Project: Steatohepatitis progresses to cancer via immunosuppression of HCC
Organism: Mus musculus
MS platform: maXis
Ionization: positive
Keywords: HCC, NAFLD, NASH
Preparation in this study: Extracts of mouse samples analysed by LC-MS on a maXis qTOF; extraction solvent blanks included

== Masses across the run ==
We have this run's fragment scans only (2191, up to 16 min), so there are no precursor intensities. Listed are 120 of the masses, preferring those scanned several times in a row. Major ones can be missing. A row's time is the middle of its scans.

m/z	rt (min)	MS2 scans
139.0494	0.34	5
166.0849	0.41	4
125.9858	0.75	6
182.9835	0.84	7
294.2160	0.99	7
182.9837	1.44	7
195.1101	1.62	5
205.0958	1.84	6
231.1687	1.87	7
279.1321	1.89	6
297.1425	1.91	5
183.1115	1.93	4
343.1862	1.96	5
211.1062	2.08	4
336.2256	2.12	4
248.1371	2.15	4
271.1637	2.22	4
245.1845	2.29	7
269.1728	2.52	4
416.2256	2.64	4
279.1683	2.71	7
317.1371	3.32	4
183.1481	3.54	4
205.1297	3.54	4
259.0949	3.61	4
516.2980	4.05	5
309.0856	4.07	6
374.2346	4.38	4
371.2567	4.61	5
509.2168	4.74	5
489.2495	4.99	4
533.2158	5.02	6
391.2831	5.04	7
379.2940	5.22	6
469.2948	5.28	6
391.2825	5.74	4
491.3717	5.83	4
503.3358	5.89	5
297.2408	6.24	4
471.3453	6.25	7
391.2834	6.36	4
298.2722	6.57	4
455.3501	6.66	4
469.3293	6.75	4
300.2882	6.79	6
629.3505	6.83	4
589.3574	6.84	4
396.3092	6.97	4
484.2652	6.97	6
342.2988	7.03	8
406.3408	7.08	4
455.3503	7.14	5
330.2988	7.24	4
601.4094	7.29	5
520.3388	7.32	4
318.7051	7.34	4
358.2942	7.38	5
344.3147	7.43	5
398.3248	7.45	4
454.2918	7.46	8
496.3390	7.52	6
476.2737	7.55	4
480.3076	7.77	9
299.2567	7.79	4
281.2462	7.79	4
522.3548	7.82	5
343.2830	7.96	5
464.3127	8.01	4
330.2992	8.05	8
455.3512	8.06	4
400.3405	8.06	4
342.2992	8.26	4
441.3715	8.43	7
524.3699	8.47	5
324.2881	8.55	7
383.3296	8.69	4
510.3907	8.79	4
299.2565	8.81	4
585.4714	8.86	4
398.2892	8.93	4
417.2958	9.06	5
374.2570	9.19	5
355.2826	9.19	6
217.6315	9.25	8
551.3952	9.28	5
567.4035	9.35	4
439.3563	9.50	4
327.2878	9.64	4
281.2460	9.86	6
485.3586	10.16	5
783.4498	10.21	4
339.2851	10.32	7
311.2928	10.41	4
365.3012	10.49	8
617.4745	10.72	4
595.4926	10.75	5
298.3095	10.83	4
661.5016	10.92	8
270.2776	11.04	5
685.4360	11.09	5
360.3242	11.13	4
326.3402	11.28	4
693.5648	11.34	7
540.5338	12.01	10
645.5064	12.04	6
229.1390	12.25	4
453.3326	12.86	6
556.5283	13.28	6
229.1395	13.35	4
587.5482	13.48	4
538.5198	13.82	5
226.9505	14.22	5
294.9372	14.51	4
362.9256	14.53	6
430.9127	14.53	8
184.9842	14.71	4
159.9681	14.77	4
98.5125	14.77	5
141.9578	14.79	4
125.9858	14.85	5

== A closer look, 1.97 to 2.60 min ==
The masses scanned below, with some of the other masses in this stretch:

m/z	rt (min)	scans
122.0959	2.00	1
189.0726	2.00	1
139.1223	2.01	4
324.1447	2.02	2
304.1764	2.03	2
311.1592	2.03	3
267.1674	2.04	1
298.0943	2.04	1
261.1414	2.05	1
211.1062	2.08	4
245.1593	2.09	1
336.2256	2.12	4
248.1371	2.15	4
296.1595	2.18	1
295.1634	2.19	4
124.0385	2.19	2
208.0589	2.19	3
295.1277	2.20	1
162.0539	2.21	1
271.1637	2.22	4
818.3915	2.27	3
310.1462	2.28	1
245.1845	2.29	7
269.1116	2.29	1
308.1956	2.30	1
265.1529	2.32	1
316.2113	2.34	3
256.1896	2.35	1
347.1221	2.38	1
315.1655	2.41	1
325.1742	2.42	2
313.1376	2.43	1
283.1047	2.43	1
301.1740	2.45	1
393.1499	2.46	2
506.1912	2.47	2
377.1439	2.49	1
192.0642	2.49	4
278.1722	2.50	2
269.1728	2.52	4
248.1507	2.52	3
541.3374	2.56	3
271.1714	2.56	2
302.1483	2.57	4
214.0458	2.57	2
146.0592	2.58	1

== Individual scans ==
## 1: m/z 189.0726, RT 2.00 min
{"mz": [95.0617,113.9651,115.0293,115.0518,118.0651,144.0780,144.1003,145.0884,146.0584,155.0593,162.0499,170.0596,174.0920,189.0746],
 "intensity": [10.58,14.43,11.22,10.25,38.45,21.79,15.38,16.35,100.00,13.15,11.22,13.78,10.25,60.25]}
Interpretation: Unassigned.

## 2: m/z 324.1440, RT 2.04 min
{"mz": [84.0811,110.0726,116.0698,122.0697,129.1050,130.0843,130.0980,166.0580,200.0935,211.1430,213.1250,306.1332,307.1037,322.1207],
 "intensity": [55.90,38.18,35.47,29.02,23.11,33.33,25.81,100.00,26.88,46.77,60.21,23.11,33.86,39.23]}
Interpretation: Mass differences fit H2O to 306.1332. Small ions: 116.0698 C5H10NO2+, 84.0811 C5H10N+.

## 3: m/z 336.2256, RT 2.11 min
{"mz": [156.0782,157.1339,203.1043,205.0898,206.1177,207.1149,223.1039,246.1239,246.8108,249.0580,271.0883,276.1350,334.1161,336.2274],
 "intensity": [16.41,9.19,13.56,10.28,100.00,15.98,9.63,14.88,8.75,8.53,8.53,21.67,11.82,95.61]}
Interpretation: C18H30N3O3+; most likely C18H29N3O3 as [M+H]+. No structure assigned. Likely class: Phenols. This scan alone may not settle the call.
Ranked candidates for C18H29N3O3 [M+H]+:
0.20 CC(=O)NCCCCNCCCNC(=O)CCc1ccc(O)cc1 (in silico)
0.80 other
Annotated peaks:
m/z 336.2274 C18H30N3O3+ precursor
m/z 207.1149 C16H15+
m/z 206.1177 C12H16NO2+
m/z 157.1339 C8H17N2O+

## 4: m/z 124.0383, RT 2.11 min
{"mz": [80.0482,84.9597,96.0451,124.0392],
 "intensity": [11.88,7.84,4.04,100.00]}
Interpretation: [M+H]+ of C6H5NO2; probably nicotinic acid, O=C(O)c1cccnc1 or a near isomer. Likely class: Pyridines and derivatives.
Ranked candidates for C6H5NO2 [M+H]+:
0.44 nicotinic acid, O=C(O)c1cccnc1
0.56 other
Annotated peaks:
m/z 124.0392 C6H6NO2+ precursor
m/z 96.0451 C5H6NO+
m/z 80.0482 C5H6N+

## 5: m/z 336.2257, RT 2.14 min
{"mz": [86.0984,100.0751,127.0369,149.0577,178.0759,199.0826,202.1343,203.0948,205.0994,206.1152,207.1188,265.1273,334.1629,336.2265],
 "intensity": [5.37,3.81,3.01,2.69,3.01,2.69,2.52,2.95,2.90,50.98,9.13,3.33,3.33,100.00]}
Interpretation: C18H30N3O3+; most likely C18H29N3O3 as [M+H]+. No structure assigned. Likely class: Phenols. This scan alone may not settle the call.
Ranked candidates for C18H29N3O3 [M+H]+:
0.18 CC(=O)NCCCCNCCCNC(=O)CCc1ccc(O)cc1 (in silico)
0.82 other
Annotated peaks:
m/z 336.2265 C18H30N3O3+ precursor
m/z 206.1152 C12H16NO2+
m/z 100.0751 C5H10NO+

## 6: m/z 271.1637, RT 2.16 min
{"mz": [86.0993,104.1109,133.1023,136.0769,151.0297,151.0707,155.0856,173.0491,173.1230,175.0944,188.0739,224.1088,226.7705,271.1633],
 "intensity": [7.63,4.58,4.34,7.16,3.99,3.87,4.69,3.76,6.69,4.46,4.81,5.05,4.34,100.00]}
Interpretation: Ion formula probably C13H23N2O4+. This ion alone may not settle the call.

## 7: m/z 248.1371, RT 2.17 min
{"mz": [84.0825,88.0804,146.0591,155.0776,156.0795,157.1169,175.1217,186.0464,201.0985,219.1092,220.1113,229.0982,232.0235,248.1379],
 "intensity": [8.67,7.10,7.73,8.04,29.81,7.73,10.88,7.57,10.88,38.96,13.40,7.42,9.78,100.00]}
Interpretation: Ion formula probably C13H18N3O2+. This ion alone may not settle the call.

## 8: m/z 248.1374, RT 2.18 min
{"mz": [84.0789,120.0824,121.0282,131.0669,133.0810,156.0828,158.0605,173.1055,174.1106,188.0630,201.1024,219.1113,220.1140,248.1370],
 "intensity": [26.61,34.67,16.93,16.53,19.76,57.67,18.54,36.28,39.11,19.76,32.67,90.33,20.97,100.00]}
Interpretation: Mass differences fit C2H5NO2 to 173.1055. Small ions: 84.0789 C5H10N+.

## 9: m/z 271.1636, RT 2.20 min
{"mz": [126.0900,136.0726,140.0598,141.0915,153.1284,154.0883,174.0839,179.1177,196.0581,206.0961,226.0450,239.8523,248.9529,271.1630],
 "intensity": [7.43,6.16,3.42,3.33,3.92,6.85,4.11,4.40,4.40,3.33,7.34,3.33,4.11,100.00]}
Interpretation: Ion formula probably C13H23N2O4+. This ion alone may not settle the call.

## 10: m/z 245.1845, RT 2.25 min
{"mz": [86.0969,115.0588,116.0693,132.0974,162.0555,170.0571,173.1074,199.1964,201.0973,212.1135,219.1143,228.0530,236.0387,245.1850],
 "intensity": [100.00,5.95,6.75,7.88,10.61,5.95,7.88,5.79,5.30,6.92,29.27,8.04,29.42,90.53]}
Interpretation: C12H25N2O3+; most likely C12H24N2O3 as [M+H]+. No structure assigned. Likely class: Carboxylic acids and derivatives.
Ranked candidates for C12H24N2O3 [M+H]+:
0.11 Leucylleucine, CC(C)CC(N)C(=O)NC(CC(C)C)C(=O)O
0.04 H-Leu-Ile-OH, CCC(C)C(NC(=O)C(N)CC(C)C)C(=O)O
0.04 2-[[(2S)-2-amino-4-methylpentanoyl]amino]hexanoic acid, CCCCC(NC(=O)C(N)CC(C)C)C(=O)O
0.81 other
Annotated peaks:
m/z 245.1850 C12H25N2O3+ precursor
m/z 116.0693 C5H10NO2+
m/z 86.0969 C5H12N+

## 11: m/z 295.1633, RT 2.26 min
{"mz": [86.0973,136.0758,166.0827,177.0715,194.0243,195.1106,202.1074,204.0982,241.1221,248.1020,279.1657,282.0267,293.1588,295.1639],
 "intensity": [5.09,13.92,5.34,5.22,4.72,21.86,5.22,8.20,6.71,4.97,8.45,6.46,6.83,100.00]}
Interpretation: The ion is C15H23N2O4+. This scan alone may not settle the call.

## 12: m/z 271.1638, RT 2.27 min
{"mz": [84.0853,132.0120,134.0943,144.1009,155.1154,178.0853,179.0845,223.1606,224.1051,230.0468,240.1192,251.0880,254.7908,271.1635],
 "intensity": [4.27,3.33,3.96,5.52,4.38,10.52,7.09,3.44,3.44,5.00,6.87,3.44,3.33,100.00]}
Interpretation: Mass differences fit CH4S to 223.1606.

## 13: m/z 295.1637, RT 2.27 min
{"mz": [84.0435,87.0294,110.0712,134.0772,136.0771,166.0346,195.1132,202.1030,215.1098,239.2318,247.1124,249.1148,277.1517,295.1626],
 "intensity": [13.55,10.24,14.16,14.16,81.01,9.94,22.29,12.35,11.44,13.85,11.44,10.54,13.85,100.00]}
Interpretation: The ion is C15H23N2O4+. This scan alone may not settle the call.

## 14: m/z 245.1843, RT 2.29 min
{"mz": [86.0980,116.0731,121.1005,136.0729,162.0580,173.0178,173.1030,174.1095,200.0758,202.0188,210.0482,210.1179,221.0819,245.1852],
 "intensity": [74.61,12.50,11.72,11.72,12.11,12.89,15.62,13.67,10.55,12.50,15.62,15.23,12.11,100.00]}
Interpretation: The ion is C12H25N2O3+. This scan alone may not settle the call. Much of the strong signal is not assigned to this ion.

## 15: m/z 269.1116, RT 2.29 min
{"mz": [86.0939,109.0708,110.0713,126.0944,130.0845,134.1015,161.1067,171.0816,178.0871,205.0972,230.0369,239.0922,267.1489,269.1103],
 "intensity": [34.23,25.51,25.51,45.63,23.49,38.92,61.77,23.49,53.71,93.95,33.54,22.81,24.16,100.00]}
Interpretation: Ion formula probably C12H17N2O5+. This scan alone may not settle the call.

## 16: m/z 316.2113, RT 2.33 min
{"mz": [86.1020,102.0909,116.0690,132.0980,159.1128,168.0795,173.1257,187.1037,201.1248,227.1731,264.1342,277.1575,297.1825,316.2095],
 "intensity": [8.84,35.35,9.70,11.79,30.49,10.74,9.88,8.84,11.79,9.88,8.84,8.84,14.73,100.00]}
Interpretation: The ion is C16H30NO5+. This scan alone may not settle the call.

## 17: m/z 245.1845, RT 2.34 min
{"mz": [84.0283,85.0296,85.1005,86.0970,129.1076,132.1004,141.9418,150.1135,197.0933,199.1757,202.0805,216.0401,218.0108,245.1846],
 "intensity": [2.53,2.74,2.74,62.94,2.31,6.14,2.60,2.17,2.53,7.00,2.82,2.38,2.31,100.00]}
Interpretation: C12H25N2O3+; most likely C12H24N2O3 as [M+H]+. No structure assigned. Likely class: Carboxylic acids and derivatives. This scan alone may not settle the call.
Annotated peaks:
m/z 245.1846 C12H25N2O3+ precursor
m/z 132.1004 C6H14NO2+
m/z 86.0970 C5H12N+
m/z 85.1005 C6H13+
m/z 85.0296 C4H5O2+

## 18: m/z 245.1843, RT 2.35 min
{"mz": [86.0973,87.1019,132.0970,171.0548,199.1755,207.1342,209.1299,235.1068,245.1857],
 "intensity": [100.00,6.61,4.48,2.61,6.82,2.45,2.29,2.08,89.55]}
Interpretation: Tentatively Leucylleucine, CC(C)CC(N)C(=O)NC(CC(C)C)C(=O)O or a related isomer (C12H24N2O3, [M+H]+). This scan alone may not settle the call.
Ranked candidates for C12H24N2O3 [M+H]+:
0.10 Leucylleucine, CC(C)CC(N)C(=O)NC(CC(C)C)C(=O)O
0.04 Isoleucylisoleucine, CCC(C)C(N)C(=O)NC(C(=O)O)C(C)CC
0.04 H-Leu-Ile-OH, CCC(C)C(NC(=O)C(N)CC(C)C)C(=O)O
0.82 other
Annotated peaks:
m/z 245.1857 C12H25N2O3+ precursor
m/z 86.0973 C5H12N+

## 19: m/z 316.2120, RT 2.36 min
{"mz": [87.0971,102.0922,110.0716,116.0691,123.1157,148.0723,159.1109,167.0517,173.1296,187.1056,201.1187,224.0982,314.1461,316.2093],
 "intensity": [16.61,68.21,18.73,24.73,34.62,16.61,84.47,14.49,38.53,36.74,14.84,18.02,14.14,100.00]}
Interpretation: Ion formula probably C16H30NO5+. This scan alone may not settle the call. Much of the strong signal is not assigned to this ion.

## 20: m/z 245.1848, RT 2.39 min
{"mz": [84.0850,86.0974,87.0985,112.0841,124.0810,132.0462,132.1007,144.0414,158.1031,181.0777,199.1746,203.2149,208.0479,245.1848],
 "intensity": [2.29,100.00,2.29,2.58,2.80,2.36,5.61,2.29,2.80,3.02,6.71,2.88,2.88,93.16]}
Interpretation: C12H25N2O3+; most likely C12H24N2O3 as [M+H]+. No structure assigned. This scan alone may not settle the call.
Ranked candidates for C12H24N2O3 [M+H]+:
0.06 Leucylleucine, CC(C)CC(N)C(=O)NC(CC(C)C)C(=O)O
0.05 H-Leu-Ile-OH, CCC(C)C(NC(=O)C(N)CC(C)C)C(=O)O
0.89 other
Annotated peaks:
m/z 245.1848 C12H25N2O3+ precursor
m/z 132.1007 C6H14NO2+
m/z 86.0974 C5H12N+

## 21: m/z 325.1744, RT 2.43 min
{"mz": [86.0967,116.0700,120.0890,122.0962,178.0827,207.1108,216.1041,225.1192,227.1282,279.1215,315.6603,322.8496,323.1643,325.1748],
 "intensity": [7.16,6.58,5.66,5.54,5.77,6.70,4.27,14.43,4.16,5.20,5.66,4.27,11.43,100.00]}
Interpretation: Mass differences fit C8H13NO5 to 122.0962. Small ions: 122.0962 C8H12N+, 116.0700 C5H10NO2+, 86.0967 C5H12N+.

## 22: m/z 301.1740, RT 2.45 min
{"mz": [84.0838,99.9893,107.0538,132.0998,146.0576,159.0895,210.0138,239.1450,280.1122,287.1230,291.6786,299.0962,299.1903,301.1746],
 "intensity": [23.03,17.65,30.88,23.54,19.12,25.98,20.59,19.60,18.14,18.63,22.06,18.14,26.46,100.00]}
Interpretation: Ion formula probably C14H25N2O5+. This ion alone may not settle the call. Much of the strong signal is not assigned to this ion.

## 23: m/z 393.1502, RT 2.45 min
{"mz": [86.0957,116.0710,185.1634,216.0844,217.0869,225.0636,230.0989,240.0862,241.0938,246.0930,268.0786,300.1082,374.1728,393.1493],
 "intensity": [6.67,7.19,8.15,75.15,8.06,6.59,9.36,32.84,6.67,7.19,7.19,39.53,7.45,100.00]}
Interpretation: C16H21N6O6+; most likely C16H20N6O6 as [M+H]+. No structure assigned.
Ranked candidates for C16H20N6O6 [M+H]+:
0.54 COC(=O)NC(C(=O)OC)C(O)Cc1c(C)nc2n(C)c3nc[nH]c3c(=O)n12
0.46 other
Annotated peaks:
m/z 393.1493 C16H21N6O6+ precursor
m/z 300.1082 C14H14N5O3+
m/z 268.0786 C12H14NO6+
m/z 116.0710 C5H10NO2+
m/z 86.0957 C5H12N+

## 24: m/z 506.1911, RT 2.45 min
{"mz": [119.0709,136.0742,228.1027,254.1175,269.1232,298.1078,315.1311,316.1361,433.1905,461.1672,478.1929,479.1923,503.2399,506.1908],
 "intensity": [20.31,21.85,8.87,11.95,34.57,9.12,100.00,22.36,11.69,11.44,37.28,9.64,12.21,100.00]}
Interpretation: C27H28N3O7+; most likely C27H27N3O7 as [M+H]+. No structure assigned. This scan alone may not settle the call.
Ranked candidates for C27H27N3O7 [M+H]+:
0.13 NC1Cc2ccc(O)c(c2)Oc2ccc(cc2)CC(C(=O)O)NC(=O)C(Cc2ccc(O)cc2)NC1=O (in silico)
0.87 other
Annotated peaks:
m/z 506.1908 C27H28N3O7+ precursor
m/z 478.1929 C26H28N3O6+
m/z 461.1672 C26H25N2O6+
m/z 315.1311 C17H19N2O4+
m/z 298.1078 C17H16NO4+
m/z 254.1175 C16H16NO2+
m/z 228.1027 C14H14NO2+
m/z 136.0742 C8H10NO+
m/z 119.0709 C5H11O3+

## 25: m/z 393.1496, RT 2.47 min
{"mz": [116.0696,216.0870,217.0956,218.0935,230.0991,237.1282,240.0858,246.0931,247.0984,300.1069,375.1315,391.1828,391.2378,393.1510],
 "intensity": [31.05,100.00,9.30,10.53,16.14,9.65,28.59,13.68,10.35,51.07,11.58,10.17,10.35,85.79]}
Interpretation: C16H21N6O6+; most likely C16H20N6O6 as [M+H]+. No structure assigned. This scan alone may not settle the call.
Ranked candidates for C16H20N6O6 [M+H]+:
0.39 COC(=O)NC(C(=O)OC)C(O)Cc1c(C)nc2n(C)c3nc[nH]c3c(=O)n12
0.61 other
Annotated peaks:
m/z 393.1510 C16H21N6O6+ precursor
m/z 300.1069 C14H14N5O3+
m/z 247.0984 C15H11N4+
m/z 217.0956 C12H13N2O2+
m/z 116.0696 C5H10NO2+

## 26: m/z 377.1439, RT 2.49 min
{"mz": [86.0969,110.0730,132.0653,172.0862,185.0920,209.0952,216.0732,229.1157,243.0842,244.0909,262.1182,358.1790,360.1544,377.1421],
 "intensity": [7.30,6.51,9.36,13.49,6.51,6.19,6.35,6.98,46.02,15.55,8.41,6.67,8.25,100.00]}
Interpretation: Tentatively Riboflavin, Cc1cc2nc3c(=O)[nH]c(=O)nc-3n(CC(O)C(O)C(O)CO)c2cc1C (C17H20N4O6, [M+H]+). Likely class: Pteridines and derivatives.
Ranked candidates for C17H20N4O6 [M+H]+:
0.58 Riboflavin, Cc1cc2nc3c(=O)[nH]c(=O)nc-3n(CC(O)C(O)C(O)CO)c2cc1C
0.08 Cc1ccc2c(nc3c(=O)[nH]c(=O)nc-3n2CC(O)C(O)C(O)CO)c1C
0.34 other
Annotated peaks:
m/z 377.1421 C17H21N4O6+ precursor
m/z 262.1182 C13H16N3O3+
m/z 244.0909 C9H14N3O5+
m/z 243.0842 C11H15O6+
m/z 229.1157 C10H17N2O4+
m/z 209.0952 C15H13O+
m/z 185.0920 C8H13N2O3+
m/z 172.0862 C10H10N3+
m/z 132.0653 C5H10NO3+
m/z 86.0969 C5H12N+

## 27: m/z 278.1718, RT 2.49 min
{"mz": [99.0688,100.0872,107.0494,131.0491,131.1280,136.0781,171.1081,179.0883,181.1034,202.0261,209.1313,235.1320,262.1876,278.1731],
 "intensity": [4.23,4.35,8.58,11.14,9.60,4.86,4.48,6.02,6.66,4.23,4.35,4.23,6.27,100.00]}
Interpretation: Ion formula probably C14H25NNaO3+. This ion alone may not settle the call.

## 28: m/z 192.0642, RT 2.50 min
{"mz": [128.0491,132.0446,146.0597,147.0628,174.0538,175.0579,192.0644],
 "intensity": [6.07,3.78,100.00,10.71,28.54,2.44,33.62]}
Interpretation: [M+H]+ of C10H9NO3, probably (2-oxo-2,3-dihydro-1H-indol-3-yl)acetic acid, O=C(O)CC1C(O)=Nc2ccccc21. Likely class: Indoles and derivatives.
Ranked candidates for C10H9NO3 [M+H]+:
0.78 (2-oxo-2,3-dihydro-1H-indol-3-yl)acetic acid, O=C(O)CC1C(O)=Nc2ccccc21
0.03 4-hydroxy-1,2-dihydroquinoline-2-carboxylic acid, O=C(O)C1C=C(O)c2ccccc2N1
0.19 other
Annotated peaks:
m/z 192.0644 C10H10NO3+ precursor
m/z 174.0538 C10H8NO2+
m/z 146.0597 C9H8NO+
m/z 128.0491 C9H6N+

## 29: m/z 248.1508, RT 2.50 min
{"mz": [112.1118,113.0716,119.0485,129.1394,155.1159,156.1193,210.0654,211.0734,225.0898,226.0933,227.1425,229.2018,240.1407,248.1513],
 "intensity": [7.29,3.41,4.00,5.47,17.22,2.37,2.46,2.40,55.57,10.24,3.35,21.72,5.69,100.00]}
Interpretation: Small ions: 129.1394 C7H17N2+, 113.0716 C5H9N2O+, 112.1118 C7H14N+.

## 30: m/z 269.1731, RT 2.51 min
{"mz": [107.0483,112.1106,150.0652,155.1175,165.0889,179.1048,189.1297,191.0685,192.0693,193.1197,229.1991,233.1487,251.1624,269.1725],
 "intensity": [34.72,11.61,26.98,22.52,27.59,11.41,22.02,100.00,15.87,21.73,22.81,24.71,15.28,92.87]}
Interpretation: C15H25O4+; most likely C15H24O4 as [M+H]+. No structure assigned. Much of the strong signal is not assigned to this ion.

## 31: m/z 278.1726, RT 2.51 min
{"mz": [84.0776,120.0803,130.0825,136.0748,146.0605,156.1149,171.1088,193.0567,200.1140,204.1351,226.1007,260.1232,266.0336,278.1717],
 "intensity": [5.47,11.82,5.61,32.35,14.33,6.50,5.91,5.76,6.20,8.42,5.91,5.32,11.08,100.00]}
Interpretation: Formula candidates: C16H24NO3+, score 0.19.

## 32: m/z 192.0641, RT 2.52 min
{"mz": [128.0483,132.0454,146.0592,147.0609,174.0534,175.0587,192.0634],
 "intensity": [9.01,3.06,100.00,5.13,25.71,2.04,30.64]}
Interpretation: [M+H]+ of C10H9NO3, probably (2-oxo-2,3-dihydro-1H-indol-3-yl)acetic acid, O=C(O)CC1C(O)=Nc2ccccc21. Likely class: Indoles and derivatives.
Ranked candidates for C10H9NO3 [M+H]+:
0.78 (2-oxo-2,3-dihydro-1H-indol-3-yl)acetic acid, O=C(O)CC1C(O)=Nc2ccccc21
0.03 4-hydroxy-1,2-dihydroquinoline-2-carboxylic acid, O=C(O)C1C=C(O)c2ccccc2N1
0.19 other
Annotated peaks:
m/z 192.0634 C10H10NO3+ precursor
m/z 174.0534 C10H8NO2+
m/z 146.0592 C9H8NO+
m/z 128.0483 C9H6N+

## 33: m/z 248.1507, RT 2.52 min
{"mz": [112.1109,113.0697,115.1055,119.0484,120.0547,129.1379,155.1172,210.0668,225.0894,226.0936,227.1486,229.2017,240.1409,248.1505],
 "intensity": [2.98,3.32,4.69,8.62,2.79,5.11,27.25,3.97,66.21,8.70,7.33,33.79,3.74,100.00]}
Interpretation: Ion formula probably C11H22NO5+. This scan alone may not settle the call. Much of the strong signal is not assigned to this ion.

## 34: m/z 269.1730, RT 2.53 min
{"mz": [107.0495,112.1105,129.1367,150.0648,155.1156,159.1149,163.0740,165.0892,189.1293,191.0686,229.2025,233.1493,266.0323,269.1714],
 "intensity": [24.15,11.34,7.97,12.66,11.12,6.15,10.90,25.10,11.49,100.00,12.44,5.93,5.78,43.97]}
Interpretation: Ion formula probably C15H25O4+. This scan alone may not settle the call. Much of the strong signal is not assigned to this ion.

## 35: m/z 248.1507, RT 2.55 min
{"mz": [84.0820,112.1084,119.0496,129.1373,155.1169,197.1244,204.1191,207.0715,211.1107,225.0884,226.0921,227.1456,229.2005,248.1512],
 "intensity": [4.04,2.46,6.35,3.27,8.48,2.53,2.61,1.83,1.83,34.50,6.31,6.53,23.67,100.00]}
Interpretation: Small ions: 129.1373 C7H17N2+, 84.0820 C5H10N+.

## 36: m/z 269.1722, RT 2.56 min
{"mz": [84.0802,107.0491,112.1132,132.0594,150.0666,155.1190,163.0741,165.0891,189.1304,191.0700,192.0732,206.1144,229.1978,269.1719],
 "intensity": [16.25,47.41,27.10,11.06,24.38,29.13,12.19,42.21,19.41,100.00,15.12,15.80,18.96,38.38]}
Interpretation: Small ions: 112.1132 C7H14N+, 84.0802 C5H10N+.

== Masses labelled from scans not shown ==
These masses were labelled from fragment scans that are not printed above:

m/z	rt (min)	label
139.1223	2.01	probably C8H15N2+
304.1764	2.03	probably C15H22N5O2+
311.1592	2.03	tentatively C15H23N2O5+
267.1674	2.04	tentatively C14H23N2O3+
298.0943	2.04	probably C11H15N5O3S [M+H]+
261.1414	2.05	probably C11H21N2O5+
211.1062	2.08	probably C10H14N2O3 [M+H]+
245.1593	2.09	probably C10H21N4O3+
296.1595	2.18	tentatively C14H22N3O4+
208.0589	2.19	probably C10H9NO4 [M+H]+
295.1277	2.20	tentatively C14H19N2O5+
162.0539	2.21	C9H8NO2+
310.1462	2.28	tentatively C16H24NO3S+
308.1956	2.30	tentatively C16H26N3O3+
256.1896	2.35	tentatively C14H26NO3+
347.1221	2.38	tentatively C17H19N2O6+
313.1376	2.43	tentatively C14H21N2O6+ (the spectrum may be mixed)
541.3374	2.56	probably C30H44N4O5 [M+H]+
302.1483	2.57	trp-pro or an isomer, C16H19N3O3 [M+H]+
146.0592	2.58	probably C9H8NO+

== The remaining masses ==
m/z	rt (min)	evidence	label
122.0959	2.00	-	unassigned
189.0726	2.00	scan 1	unassigned
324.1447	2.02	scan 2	unassigned
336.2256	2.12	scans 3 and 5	probably C18H29N3O3 [M+H]+
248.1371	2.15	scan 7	tentatively C13H18N3O2+
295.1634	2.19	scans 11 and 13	probably C15H23N2O4+
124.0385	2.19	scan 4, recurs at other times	likely nicotinic acid or an isomer, C6H5NO2 [M+H]+ (perhaps background, or a peak's tail)
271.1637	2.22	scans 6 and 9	tentatively C13H23N2O4+
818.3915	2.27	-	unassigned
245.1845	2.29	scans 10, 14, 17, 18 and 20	tentatively Leucylleucine or an isomer, C12H24N2O3 [M+H]+
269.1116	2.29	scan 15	tentatively C12H17N2O5+
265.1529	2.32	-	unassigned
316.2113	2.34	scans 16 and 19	probably C16H30NO5+
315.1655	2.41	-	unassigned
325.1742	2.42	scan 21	unassigned
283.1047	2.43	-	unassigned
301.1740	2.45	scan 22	tentatively C14H25N2O5+ (the spectrum may be mixed)
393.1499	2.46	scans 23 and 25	probably C16H20N6O6 [M+H]+
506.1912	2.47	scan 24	probably C27H27N3O7 [M+H]+
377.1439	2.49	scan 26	tentatively Riboflavin, C17H20N4O6 [M+H]+
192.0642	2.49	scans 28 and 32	likely (2-oxo-2,3-dihydro-1H-indol-3-yl)acetic acid, C10H9NO3 [M+H]+
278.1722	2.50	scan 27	tentatively C14H25NNaO3+
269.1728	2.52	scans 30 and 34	probably C15H24O4 [M+H]+ (the spectrum may be mixed)
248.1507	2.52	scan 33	tentatively C11H22NO5+ (the spectrum may be mixed)
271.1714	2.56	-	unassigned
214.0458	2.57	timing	probably [M+Na]+ of the molecule that gives 192.0642 (likely (2-oxo-2,3-dihydro-1H-indol-3-yl)acetic acid)

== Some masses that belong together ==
- At 2.49 min, 2 masses probably come from one molecule, likely (2-oxo-2,3-dihydro-1H-indol-3-yl)acetic acid (C10H9NO3): 192.0642 [M+H]+ and 214.0458 [M+Na]+.